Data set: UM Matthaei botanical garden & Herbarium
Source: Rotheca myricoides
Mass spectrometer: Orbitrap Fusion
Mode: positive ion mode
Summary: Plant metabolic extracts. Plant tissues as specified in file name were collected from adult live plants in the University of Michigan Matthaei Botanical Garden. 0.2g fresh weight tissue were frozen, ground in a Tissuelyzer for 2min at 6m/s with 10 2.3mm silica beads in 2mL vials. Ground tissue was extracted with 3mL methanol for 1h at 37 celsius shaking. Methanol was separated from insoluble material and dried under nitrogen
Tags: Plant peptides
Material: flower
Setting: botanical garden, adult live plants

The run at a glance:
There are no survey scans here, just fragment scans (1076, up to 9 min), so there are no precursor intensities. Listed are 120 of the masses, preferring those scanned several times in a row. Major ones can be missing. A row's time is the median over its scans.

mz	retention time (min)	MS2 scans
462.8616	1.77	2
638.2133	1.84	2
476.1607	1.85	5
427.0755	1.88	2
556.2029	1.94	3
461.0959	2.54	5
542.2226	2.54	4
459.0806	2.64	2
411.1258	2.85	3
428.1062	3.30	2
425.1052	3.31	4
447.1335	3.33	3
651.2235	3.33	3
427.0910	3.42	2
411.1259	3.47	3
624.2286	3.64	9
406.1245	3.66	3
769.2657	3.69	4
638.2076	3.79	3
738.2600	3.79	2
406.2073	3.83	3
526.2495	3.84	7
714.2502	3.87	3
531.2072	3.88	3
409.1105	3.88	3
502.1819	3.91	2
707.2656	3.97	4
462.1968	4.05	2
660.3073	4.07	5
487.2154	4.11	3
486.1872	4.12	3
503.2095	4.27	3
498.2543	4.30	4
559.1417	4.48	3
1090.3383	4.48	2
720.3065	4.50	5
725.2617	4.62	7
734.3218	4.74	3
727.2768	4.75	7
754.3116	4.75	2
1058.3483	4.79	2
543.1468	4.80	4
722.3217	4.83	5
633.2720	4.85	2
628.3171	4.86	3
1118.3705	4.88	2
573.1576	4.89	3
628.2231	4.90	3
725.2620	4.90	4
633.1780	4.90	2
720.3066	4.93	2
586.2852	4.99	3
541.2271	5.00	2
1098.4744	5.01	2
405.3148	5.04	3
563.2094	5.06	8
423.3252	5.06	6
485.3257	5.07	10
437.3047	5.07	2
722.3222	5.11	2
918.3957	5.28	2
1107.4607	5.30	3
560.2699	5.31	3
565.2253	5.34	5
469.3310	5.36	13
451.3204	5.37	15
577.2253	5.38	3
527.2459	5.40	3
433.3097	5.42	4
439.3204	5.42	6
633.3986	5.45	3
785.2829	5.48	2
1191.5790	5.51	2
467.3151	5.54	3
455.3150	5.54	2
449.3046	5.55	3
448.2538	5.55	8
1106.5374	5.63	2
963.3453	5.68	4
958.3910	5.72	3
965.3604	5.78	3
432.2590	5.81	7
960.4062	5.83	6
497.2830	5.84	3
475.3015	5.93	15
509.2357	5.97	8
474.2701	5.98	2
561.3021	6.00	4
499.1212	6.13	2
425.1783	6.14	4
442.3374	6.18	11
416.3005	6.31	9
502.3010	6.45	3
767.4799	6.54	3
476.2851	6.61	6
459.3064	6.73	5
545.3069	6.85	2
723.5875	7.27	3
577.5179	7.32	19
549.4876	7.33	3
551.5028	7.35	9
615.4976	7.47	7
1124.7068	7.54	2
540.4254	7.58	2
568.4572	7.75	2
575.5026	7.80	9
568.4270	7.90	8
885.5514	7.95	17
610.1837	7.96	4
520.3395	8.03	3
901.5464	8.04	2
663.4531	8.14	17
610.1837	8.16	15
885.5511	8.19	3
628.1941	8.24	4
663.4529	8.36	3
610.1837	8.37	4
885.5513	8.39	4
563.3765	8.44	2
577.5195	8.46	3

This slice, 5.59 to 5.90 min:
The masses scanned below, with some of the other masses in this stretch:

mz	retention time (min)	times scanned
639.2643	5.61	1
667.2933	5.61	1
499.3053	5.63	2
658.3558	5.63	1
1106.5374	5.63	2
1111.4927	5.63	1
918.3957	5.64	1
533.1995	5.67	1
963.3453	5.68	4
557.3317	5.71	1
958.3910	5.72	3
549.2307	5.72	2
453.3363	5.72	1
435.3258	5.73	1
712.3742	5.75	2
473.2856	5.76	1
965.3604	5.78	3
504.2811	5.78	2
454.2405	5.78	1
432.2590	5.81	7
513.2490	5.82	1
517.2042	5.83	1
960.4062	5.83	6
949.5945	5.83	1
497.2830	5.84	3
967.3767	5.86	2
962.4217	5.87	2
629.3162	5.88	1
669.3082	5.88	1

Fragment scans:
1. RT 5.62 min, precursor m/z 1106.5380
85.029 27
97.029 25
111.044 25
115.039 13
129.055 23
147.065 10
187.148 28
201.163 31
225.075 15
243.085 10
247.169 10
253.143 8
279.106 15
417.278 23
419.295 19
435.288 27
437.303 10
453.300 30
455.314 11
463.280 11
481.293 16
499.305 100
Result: Likely formula C52H80O24 ([M+NH4]+, ion C52H84NO24+).
Fragment ions: 499.305 C30H43O6+; 455.314 C29H43O4+; 453.300 C29H41O4+; 437.303 C29H41O3+; 435.288 C29H39O3+; 419.295 C29H39O2+; 417.278 C29H37O2+; 279.106 C11H19O8+; 253.143 C14H21O4+; 247.169 C16H23O2+; 225.075 C11H13O5+; 201.163 C15H21+; 187.148 C14H19+; 147.065 C6H11O4+; 129.055 C6H9O3+; 115.039 C5H7O3+; 111.044 C6H7O2+; 97.029 C5H5O2+; 85.029 C4H5O2+

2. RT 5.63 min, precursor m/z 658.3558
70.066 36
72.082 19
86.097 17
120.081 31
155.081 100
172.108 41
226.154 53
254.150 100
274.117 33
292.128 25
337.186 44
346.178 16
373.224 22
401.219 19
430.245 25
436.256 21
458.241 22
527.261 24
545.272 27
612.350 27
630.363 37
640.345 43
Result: Likely formula C32H47N7O8 ([M+H]+, ion C32H48N7O8+).
Fragment ions: 640.345 C32H46N7O7+; 630.363 C31H48N7O7+; 612.350 C31H46N7O6+; 545.272 C26H37N6O7+; 527.261 C26H35N6O6+; 458.241 C23H32N5O5+; 436.256 C21H34N5O5+; 430.245 C22H32N5O4+; 373.224 C20H29N4O3+; 346.178 C19H20N7+; 274.117 C12H14N6O2+•; 254.150 C12H20N3O3+; 226.154 C11H20N3O2+; 172.108 C7H14N3O2+; 155.081 C7H11N2O2+; 120.081 C8H10N+; 86.097 C5H12N+; 72.082 C4H10N+; 70.066 C4H8N+

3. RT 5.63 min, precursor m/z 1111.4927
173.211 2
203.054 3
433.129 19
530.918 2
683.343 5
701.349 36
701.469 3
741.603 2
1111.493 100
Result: Comes out with scan 1, and the two masses fit one molecule, C52H80O24, as [M+NH4]+ there and [M+Na]+ here. Tentatively 3-GluA-28-Xyl(1-4)Rha(1-2)Ara Medicagenic acid (NMR), CC1OC(OC2C(OC(=O)C34CCC(C)(C)CC3C3=CCC5C6(C)CC(O)C(OC7OC(C(=O)O)C(O)C(O)C7O)C(C)(C(=O)O)C6CCC5(C)C3(C)CC4)OCC(O)C2O)C(O)C(O)C1OC1OCC(O)C(O)C1O or a related isomer (C52H80O24, [M+Na]+). Class: Prenol lipids.
Fragment ions: 1111.493 C52H80NaO24+ (precursor); 701.469 C34H69O14+; 701.349 C36H54NaO12+; 433.129 C25H21O7+

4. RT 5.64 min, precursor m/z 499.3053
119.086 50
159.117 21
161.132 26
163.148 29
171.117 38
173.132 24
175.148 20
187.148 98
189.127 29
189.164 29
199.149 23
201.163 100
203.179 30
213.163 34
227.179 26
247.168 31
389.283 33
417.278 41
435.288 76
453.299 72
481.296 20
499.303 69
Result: The ion is C30H43O6+.
Fragment ions: 499.303 C30H43O6+ (precursor); 481.296 C30H41O5+; 453.299 C29H41O4+; 435.288 C29H39O3+; 417.278 C29H37O2+; 389.283 C28H37O+; 227.179 C17H23+; 213.163 C16H21+; 203.179 C15H23+; 201.163 C15H21+; 199.149 C15H19+; 189.164 C14H21+; 189.127 C13H17O+; 187.148 C14H19+; 175.148 C13H19+; 173.132 C13H17+; 171.117 C13H15+; 163.148 C12H19+; 161.132 C12H17+; 159.117 C12H15+; 119.086 C9H11+

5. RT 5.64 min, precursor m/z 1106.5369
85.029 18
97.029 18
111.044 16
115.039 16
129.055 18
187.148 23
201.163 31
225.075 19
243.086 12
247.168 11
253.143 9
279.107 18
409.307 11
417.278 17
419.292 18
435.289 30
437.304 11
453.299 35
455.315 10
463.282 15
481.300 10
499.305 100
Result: Comes out with scan 3, and the two masses fit one molecule, C52H80O24, as [M+Na]+ there and [M+NH4]+ here. That would make the ion C52H84NO24+.
Fragment ions: 499.305 C30H43O6+; 481.300 C23H45O10+; 455.315 C29H43O4+; 453.299 C29H41O4+; 437.304 C29H41O3+; 435.289 C29H39O3+; 417.278 C29H37O2+; 279.107 C11H19O8+; 253.143 C14H21O4+; 243.086 C11H15O6+; 225.075 C11H13O5+; 201.163 C15H21+; 187.148 C14H19+; 129.055 C6H9O3+; 115.039 C5H7O3+; 111.044 C6H7O2+; 97.029 C5H5O2+; 85.029 C4H5O2+

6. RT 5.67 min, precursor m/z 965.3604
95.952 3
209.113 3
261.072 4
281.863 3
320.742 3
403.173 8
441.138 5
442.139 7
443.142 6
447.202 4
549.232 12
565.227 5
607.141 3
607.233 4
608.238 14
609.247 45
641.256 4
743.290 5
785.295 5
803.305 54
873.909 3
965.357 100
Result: The ion is C44H62NaO22+. A better scan would help confirm this.

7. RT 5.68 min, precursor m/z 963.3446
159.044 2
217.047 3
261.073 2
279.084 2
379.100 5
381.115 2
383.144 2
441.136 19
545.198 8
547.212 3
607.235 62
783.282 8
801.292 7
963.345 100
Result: Likely formula C44H60O22 ([M+Na]+, ion C44H60NaO22+). Class: Prenol lipids.
Fragment ions: 963.345 C44H60NaO22+ (precursor); 801.292 C38H50NaO17+; 783.282 C38H48NaO16+; 607.235 C28H40NaO13+; 545.198 C26H34NaO11+; 441.136 C18H26NaO11+; 379.100 C16H20NaO9+; 217.047 C10H10NaO4+

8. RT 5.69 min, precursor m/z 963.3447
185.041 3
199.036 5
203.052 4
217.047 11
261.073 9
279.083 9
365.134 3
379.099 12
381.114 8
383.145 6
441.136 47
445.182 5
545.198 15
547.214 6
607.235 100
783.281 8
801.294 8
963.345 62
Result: Likely formula C44H60O22 ([M+Na]+, ion C44H60NaO22+). Class: Prenol lipids.
Fragment ions: 963.345 C44H60NaO22+ (precursor); 801.294 C38H50NaO17+; 783.281 C38H48NaO16+; 607.235 C28H40NaO13+; 547.214 C26H36NaO11+; 545.198 C26H34NaO11+; 445.182 C22H30NaO8+; 441.136 C18H26NaO11+; 381.114 C16H22NaO9+; 379.099 C16H20NaO9+; 279.083 C12H16NaO6+; 261.073 C12H14NaO5+; 217.047 C10H10NaO4+; 203.052 C6H12NaO6+; 199.036 C10H8NaO3+

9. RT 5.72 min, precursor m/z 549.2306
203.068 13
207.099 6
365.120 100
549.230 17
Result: Likely formula C26H38O11 ([M+Na]+, ion C26H38NaO11+). Class: Prenol lipids.
Ranked candidates for C26H38O11 [M+Na]+: CC(=CCO)CCC=C(C)C(=O)OC1(C)CCC2C(C=O)=COC(OC3OC(CO)C(O)C(O)C3O)C21 (in silico): 0.05; CC(=CCO)CCC=C(C)C(=O)OC1CC(C)C2C(OC3OC(CO)C(O)C(O)C3O)OC=C(C=O)C12: 0.05; not listed: 0.90
Fragment ions: 549.230 C26H38NaO11+ (precursor); 365.120 C16H22NaO8+; 207.099 C10H16NaO3+; 203.068 C10H12NaO3+

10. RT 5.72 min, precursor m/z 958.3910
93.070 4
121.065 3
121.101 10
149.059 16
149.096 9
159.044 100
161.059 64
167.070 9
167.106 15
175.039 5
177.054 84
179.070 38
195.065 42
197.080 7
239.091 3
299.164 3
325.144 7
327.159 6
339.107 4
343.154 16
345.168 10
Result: Comes out with scan 7, and the two masses fit one molecule, C44H60O22, as [M+Na]+ there and [M+NH4]+ here. The ion is then C44H64NO22+.
Fragment ions: 343.154 C20H23O5+; 327.159 C20H23O4+; 325.144 C20H21O4+; 197.080 C10H13O4+; 195.065 C10H11O4+; 179.070 C10H11O3+; 177.054 C10H9O3+; 175.039 C10H7O3+; 167.106 C10H15O2+; 167.070 C9H11O3+; 161.059 C10H9O2+; 159.044 C10H7O2+; 149.096 C10H13O+; 149.059 C9H9O2+; 121.101 C9H13+

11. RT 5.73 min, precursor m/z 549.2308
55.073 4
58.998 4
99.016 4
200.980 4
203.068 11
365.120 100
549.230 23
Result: The ion is C26H38NaO11+.
Ranked candidates for C26H38O11 [M+Na]+: C=CC(C)(O)CCC=C(C)C(=O)OCC1CCC2C(C=O)=COC(OC3OC(CO)C(O)C(O)C3O)C12: 0.26; CC(=CCO)CCC=C(C)C(=O)OC1CC(C)C2C(OC3OC(CO)C(O)C(O)C3O)OC=C(C=O)C12: 0.08; not listed: 0.66
Fragment ions: 549.230 C26H38NaO11+ (precursor); 365.120 C16H22NaO8+; 203.068 C10H12NaO3+

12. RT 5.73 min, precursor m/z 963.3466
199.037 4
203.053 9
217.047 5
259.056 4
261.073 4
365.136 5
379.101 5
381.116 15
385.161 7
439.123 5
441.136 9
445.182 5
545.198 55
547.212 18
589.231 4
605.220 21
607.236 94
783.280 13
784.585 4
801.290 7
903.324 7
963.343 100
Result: Likely formula C44H60O22 ([M+Na]+, ion C44H60NaO22+).
Fragment ions: 963.343 C44H60NaO22+ (precursor); 903.324 C42H56NaO20+; 607.236 C28H40NaO13+; 605.220 C28H38NaO13+; 545.198 C26H34NaO11+; 445.182 C22H30NaO8+; 441.136 C18H26NaO11+; 439.123 C20H23O11+; 385.161 C20H26NaO6+; 381.116 C16H22NaO9+; 379.101 C16H20NaO9+; 365.136 C20H22NaO5+; 261.073 C12H14NaO5+; 217.047 C10H10NaO4+; 203.053 C6H12NaO6+; 199.037 C10H8NaO3+

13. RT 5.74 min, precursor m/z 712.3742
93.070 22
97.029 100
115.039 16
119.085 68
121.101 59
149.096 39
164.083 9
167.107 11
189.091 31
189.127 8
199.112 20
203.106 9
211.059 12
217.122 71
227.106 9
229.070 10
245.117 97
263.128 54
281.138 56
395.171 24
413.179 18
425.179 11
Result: Low-mass fragments fit 149.096 C10H13O+, 121.101 C9H13+, 119.085 C9H11+, 115.039 C5H7O3+, 97.029 C5H5O2+, 93.070 C7H9+.

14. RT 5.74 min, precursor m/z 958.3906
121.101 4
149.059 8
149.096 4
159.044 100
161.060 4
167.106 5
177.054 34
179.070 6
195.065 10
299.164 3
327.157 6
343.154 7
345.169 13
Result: Appears at about the same time as scan 7, and the two masses fit one molecule, C44H60O22, as [M+Na]+ there and [M+NH4]+ here. That would make the ion C44H64NO22+.
Fragment ions: 345.169 C20H25O5+; 343.154 C20H23O5+; 195.065 C10H11O4+; 179.070 C10H11O3+; 177.054 C10H9O3+; 167.106 C10H15O2+; 159.044 C10H7O2+; 149.096 C10H13O+; 149.059 C9H9O2+

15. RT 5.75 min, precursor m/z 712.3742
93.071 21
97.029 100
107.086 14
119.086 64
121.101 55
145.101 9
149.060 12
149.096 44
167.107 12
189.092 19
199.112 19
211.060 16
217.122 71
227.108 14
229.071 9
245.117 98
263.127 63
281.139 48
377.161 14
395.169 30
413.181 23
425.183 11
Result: Low-mass fragments fit 167.107 C10H15O2+, 149.096 C10H13O+, 145.101 C11H13+, 121.101 C9H13+, 119.086 C9H11+, 107.086 C8H11+, 97.029 C5H5O2+.

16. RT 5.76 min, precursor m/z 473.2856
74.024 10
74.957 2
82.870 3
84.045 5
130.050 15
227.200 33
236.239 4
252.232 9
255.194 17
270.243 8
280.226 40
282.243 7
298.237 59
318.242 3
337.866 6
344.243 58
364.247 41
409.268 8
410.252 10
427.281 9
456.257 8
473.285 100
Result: Best ion formula, uncertain: C23H41N2O8+.
Fragment ions: 473.285 C23H41N2O8+ (precursor); 456.257 C23H38NO8+; 427.281 C22H39N2O6+; 364.247 C21H34NO4+; 344.243 C18H34NO5+; 318.242 C20H32NO2+; 298.237 C17H32NO3+; 282.243 C17H32NO2+; 280.226 C17H30NO2+; 270.243 C16H32NO2+; 252.232 C16H30NO+; 227.200 C14H27O2+; 130.050 C5H8NO3+; 84.045 C4H6NO+; 74.024 C2H4NO2+

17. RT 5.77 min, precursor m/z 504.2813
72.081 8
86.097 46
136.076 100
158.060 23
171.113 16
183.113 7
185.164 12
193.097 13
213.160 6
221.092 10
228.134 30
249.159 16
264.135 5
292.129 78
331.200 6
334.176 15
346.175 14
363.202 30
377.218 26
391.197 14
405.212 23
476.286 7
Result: Likely formula C25H37N5O6 ([M+H]+, ion C25H38N5O6+).
Fragment ions: 476.286 C24H38N5O5+; 405.212 C20H29N4O5+; 391.197 C19H27N4O5+; 377.218 C19H29N4O4+; 363.202 C18H27N4O4+; 346.175 C18H24N3O4+; 334.176 C17H24N3O4+; 292.129 C14H18N3O4+; 264.135 C13H18N3O3+; 249.159 C14H21N2O2+; 228.134 C10H18N3O3+; 221.092 C11H13N2O3+; 213.160 C11H21N2O2+; 193.097 C10H13N2O2+; 185.164 C10H21N2O+; 183.113 C9H15N2O2+; 171.113 C8H15N2O2+; 158.060 C10H8NO+; 136.076 C8H10NO+; 86.097 C5H12N+; 72.081 C4H10N+

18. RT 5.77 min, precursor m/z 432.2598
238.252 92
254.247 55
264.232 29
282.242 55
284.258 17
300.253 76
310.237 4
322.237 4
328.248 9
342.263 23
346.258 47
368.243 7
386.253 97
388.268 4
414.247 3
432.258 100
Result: Likely formula C21H37NO8 ([M+H]+, ion C21H38NO8+). Class: Carboxylic acids and derivatives.
Fragment ions: 432.258 C21H38NO8+ (precursor); 388.268 C20H38NO6+; 386.253 C20H36NO6+; 368.243 C20H34NO5+; 346.258 C18H36NO5+; 342.263 C19H36NO4+; 328.248 C18H34NO4+; 310.237 C18H32NO3+; 300.253 C17H34NO3+; 284.258 C17H34NO2+; 282.242 C17H32NO2+; 264.232 C17H30NO+; 254.247 C16H32NO+; 238.252 C16H32N+

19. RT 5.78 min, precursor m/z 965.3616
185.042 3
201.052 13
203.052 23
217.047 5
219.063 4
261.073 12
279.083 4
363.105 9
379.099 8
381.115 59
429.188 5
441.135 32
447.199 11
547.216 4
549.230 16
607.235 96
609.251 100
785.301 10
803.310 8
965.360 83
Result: Likely formula C44H62O22 ([M+Na]+, ion C44H62NaO22+).
Fragment ions: 965.360 C44H62NaO22+ (precursor); 803.310 C38H52NaO17+; 785.301 C38H50NaO16+; 609.251 C28H42NaO13+; 607.235 C28H40NaO13+; 549.230 C26H38NaO11+; 447.199 C22H32NaO8+; 441.135 C18H26NaO11+; 429.188 C22H30NaO7+; 381.115 C16H22NaO9+; 379.099 C16H20NaO9+; 363.105 C16H20NaO8+; 261.073 C12H14NaO5+; 217.047 C10H10NaO4+; 203.052 C6H12NaO6+; 201.052 C10H10NaO3+

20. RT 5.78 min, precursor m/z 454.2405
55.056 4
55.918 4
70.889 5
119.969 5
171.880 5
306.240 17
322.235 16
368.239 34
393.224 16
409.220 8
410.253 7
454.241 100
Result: Appears at about the same time as scan 18, and the two masses fit one molecule, C21H37NO8, as [M+H]+ there and [M+Na]+ here. So this ion is probably C21H37NNaO8+.
Fragment ions: 454.241 C21H37NNaO8+ (precursor); 409.220 C20H34NaO7+; 393.224 C20H34NaO6+; 368.239 C18H35NNaO5+; 322.235 C17H33NNaO3+; 306.240 C17H33NNaO2+

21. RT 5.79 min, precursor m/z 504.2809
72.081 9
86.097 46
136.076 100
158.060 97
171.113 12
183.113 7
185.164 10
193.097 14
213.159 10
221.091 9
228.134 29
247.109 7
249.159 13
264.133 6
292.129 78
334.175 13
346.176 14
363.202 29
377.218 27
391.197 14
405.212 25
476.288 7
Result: Likely formula C25H37N5O6 ([M+H]+, ion C25H38N5O6+).
Fragment ions: 476.288 C24H38N5O5+; 405.212 C20H29N4O5+; 391.197 C19H27N4O5+; 377.218 C19H29N4O4+; 363.202 C18H27N4O4+; 346.176 C18H24N3O4+; 334.175 C17H24N3O4+; 292.129 C14H18N3O4+; 249.159 C14H21N2O2+; 228.134 C10H18N3O3+; 221.091 C11H13N2O3+; 213.159 C11H21N2O2+; 193.097 C10H13N2O2+; 185.164 C10H21N2O+; 183.113 C9H15N2O2+; 171.113 C8H15N2O2+; 158.060 C10H8NO+; 136.076 C8H10NO+; 86.097 C5H12N+; 72.081 C4H10N+

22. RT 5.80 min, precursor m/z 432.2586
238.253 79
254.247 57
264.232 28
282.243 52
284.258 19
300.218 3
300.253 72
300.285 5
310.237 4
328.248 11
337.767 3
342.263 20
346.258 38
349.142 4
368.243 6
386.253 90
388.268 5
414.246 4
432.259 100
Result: Likely formula C21H37NO8 ([M+H]+, ion C21H38NO8+).
Fragment ions: 432.259 C21H38NO8+ (precursor); 388.268 C20H38NO6+; 386.253 C20H36NO6+; 368.243 C20H34NO5+; 346.258 C18H36NO5+; 342.263 C19H36NO4+; 328.248 C18H34NO4+; 310.237 C18H32NO3+; 300.253 C17H34NO3+; 284.258 C17H34NO2+; 282.243 C17H32NO2+; 264.232 C17H30NO+; 254.247 C16H32NO+; 238.253 C16H32N+

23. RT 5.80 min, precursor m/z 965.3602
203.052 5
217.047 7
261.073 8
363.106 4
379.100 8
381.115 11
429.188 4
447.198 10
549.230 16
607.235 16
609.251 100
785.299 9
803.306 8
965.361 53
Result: Likely formula C44H62O22 ([M+Na]+, ion C44H62NaO22+). Class: Prenol lipids.
Fragment ions: 965.361 C44H62NaO22+ (precursor); 785.299 C38H50NaO16+; 609.251 C28H42NaO13+; 607.235 C28H40NaO13+; 549.230 C26H38NaO11+; 447.198 C22H32NaO8+; 381.115 C16H22NaO9+; 379.100 C16H20NaO9+; 261.073 C12H14NaO5+; 217.047 C10H10NaO4+; 203.052 C6H12NaO6+

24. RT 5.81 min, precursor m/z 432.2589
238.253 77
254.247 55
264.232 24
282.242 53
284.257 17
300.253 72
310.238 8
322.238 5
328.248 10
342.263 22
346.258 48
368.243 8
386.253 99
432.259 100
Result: Likely formula C21H37NO8 ([M+H]+, ion C21H38NO8+).
Fragment ions: 432.259 C21H38NO8+ (precursor); 386.253 C20H36NO6+; 368.243 C20H34NO5+; 346.258 C18H36NO5+; 342.263 C19H36NO4+; 328.248 C18H34NO4+; 322.238 C19H32NO3+; 310.238 C18H32NO3+; 300.253 C17H34NO3+; 282.242 C17H32NO2+; 264.232 C17H30NO+; 254.247 C16H32NO+; 238.253 C16H32N+

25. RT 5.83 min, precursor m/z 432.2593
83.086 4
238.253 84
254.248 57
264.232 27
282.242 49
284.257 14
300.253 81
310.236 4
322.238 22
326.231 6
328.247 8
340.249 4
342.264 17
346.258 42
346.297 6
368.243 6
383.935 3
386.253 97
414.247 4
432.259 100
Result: Likely formula C21H37NO8 ([M+H]+, ion C21H38NO8+).
Fragment ions: 432.259 C21H38NO8+ (precursor); 414.247 C21H36NO7+; 386.253 C20H36NO6+; 368.243 C20H34NO5+; 346.258 C18H36NO5+; 342.264 C19H36NO4+; 340.249 C19H34NO4+; 328.247 C18H34NO4+; 326.231 C18H32NO4+; 322.238 C19H32NO3+; 300.253 C17H34NO3+; 284.257 C17H34NO2+; 282.242 C17H32NO2+; 264.232 C17H30NO+; 254.248 C16H32NO+; 238.253 C16H32N+; 83.086 C6H11+

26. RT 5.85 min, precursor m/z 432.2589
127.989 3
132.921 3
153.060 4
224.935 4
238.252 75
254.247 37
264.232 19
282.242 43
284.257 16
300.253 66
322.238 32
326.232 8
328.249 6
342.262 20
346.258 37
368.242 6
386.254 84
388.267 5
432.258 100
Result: Likely formula C21H37NO8 ([M+H]+, ion C21H38NO8+).
Fragment ions: 432.258 C21H38NO8+ (precursor); 386.254 C20H36NO6+; 346.258 C18H36NO5+; 328.249 C18H34NO4+; 326.232 C18H32NO4+; 322.238 C19H32NO3+; 300.253 C17H34NO3+; 282.242 C17H32NO2+; 264.232 C17H30NO+; 254.247 C16H32NO+; 238.252 C16H32N+

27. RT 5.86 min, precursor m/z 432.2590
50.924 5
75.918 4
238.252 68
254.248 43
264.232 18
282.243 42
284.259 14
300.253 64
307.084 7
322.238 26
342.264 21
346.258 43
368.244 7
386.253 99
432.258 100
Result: The ion is C21H38NO8+.
Fragment ions: 432.258 C21H38NO8+ (precursor); 386.253 C20H36NO6+; 368.244 C20H34NO5+; 346.258 C18H36NO5+; 342.264 C19H36NO4+; 322.238 C19H32NO3+; 300.253 C17H34NO3+; 284.259 C17H34NO2+; 282.243 C17H32NO2+; 264.232 C17H30NO+; 254.248 C16H32NO+; 238.252 C16H32N+

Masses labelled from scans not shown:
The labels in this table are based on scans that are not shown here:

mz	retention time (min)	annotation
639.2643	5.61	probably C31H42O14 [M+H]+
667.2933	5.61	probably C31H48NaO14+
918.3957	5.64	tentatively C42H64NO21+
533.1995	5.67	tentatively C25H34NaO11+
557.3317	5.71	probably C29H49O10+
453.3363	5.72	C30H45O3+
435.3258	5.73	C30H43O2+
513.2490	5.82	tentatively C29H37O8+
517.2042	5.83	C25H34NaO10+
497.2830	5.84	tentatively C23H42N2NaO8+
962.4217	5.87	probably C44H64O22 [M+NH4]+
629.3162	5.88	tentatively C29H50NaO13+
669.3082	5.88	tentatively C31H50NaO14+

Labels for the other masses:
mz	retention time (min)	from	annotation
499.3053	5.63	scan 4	C30H43O6+
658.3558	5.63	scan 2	probably C32H47N7O8 [M+H]+
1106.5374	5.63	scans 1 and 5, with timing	probably [M+NH4]+ of the molecule that gives 1111.4927 (C52H80O24)
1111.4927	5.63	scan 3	tentatively 3-GluA-28-Xyl(1-4)Rha(1-2)Ara Medicagenic acid (NMR) or an isomer, C52H80O24 [M+Na]+
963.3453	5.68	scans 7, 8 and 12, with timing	probably [M+Na]+ of the molecule that gives 958.3910 (C44H60O22)
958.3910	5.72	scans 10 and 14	probably C44H60O22 [M+NH4]+
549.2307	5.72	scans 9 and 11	probably C26H38O11 [M+Na]+
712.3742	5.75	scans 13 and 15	unknown
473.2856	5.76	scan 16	tentatively C23H41N2O8+
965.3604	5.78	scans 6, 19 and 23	probably C44H62O22 [M+Na]+
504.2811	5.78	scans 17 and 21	probably C25H37N5O6 [M+H]+
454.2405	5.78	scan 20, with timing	probably [M+Na]+ of the molecule that gives 432.2590 (C21H37NO8)
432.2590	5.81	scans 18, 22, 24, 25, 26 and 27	probably C21H37NO8 [M+H]+
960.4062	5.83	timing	probably [M+NH4]+ of the molecule that gives 965.3604 (C44H62O22)
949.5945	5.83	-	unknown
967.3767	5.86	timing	probably [M+Na]+ of the molecule that gives 962.4217 (C44H64O22)

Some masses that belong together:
- At 5.63 min, 2 masses probably come from one molecule, tentatively 3-GluA-28-Xyl(1-4)Rha(1-2)Ara Medicagenic acid (NMR) or an isomer (C52H80O24): 1111.4927 [M+Na]+ and 1106.5374 [M+NH4]+.
- At 5.72 min, 2 masses probably come from one molecule, C44H60O22: 958.3910 [M+NH4]+ and 963.3453 [M+Na]+.
- At 5.78 min, 2 masses probably come from one molecule, C44H62O22: 965.3604 [M+Na]+ and 960.4062 [M+NH4]+.
- At 5.81 min, 2 masses probably come from one molecule, C21H37NO8: 432.2590 [M+H]+ and 454.2405 [M+Na]+.
- At 5.87 min, 2 masses probably come from one molecule, C44H64O22: 962.4217 [M+NH4]+ and 967.3767 [M+Na]+.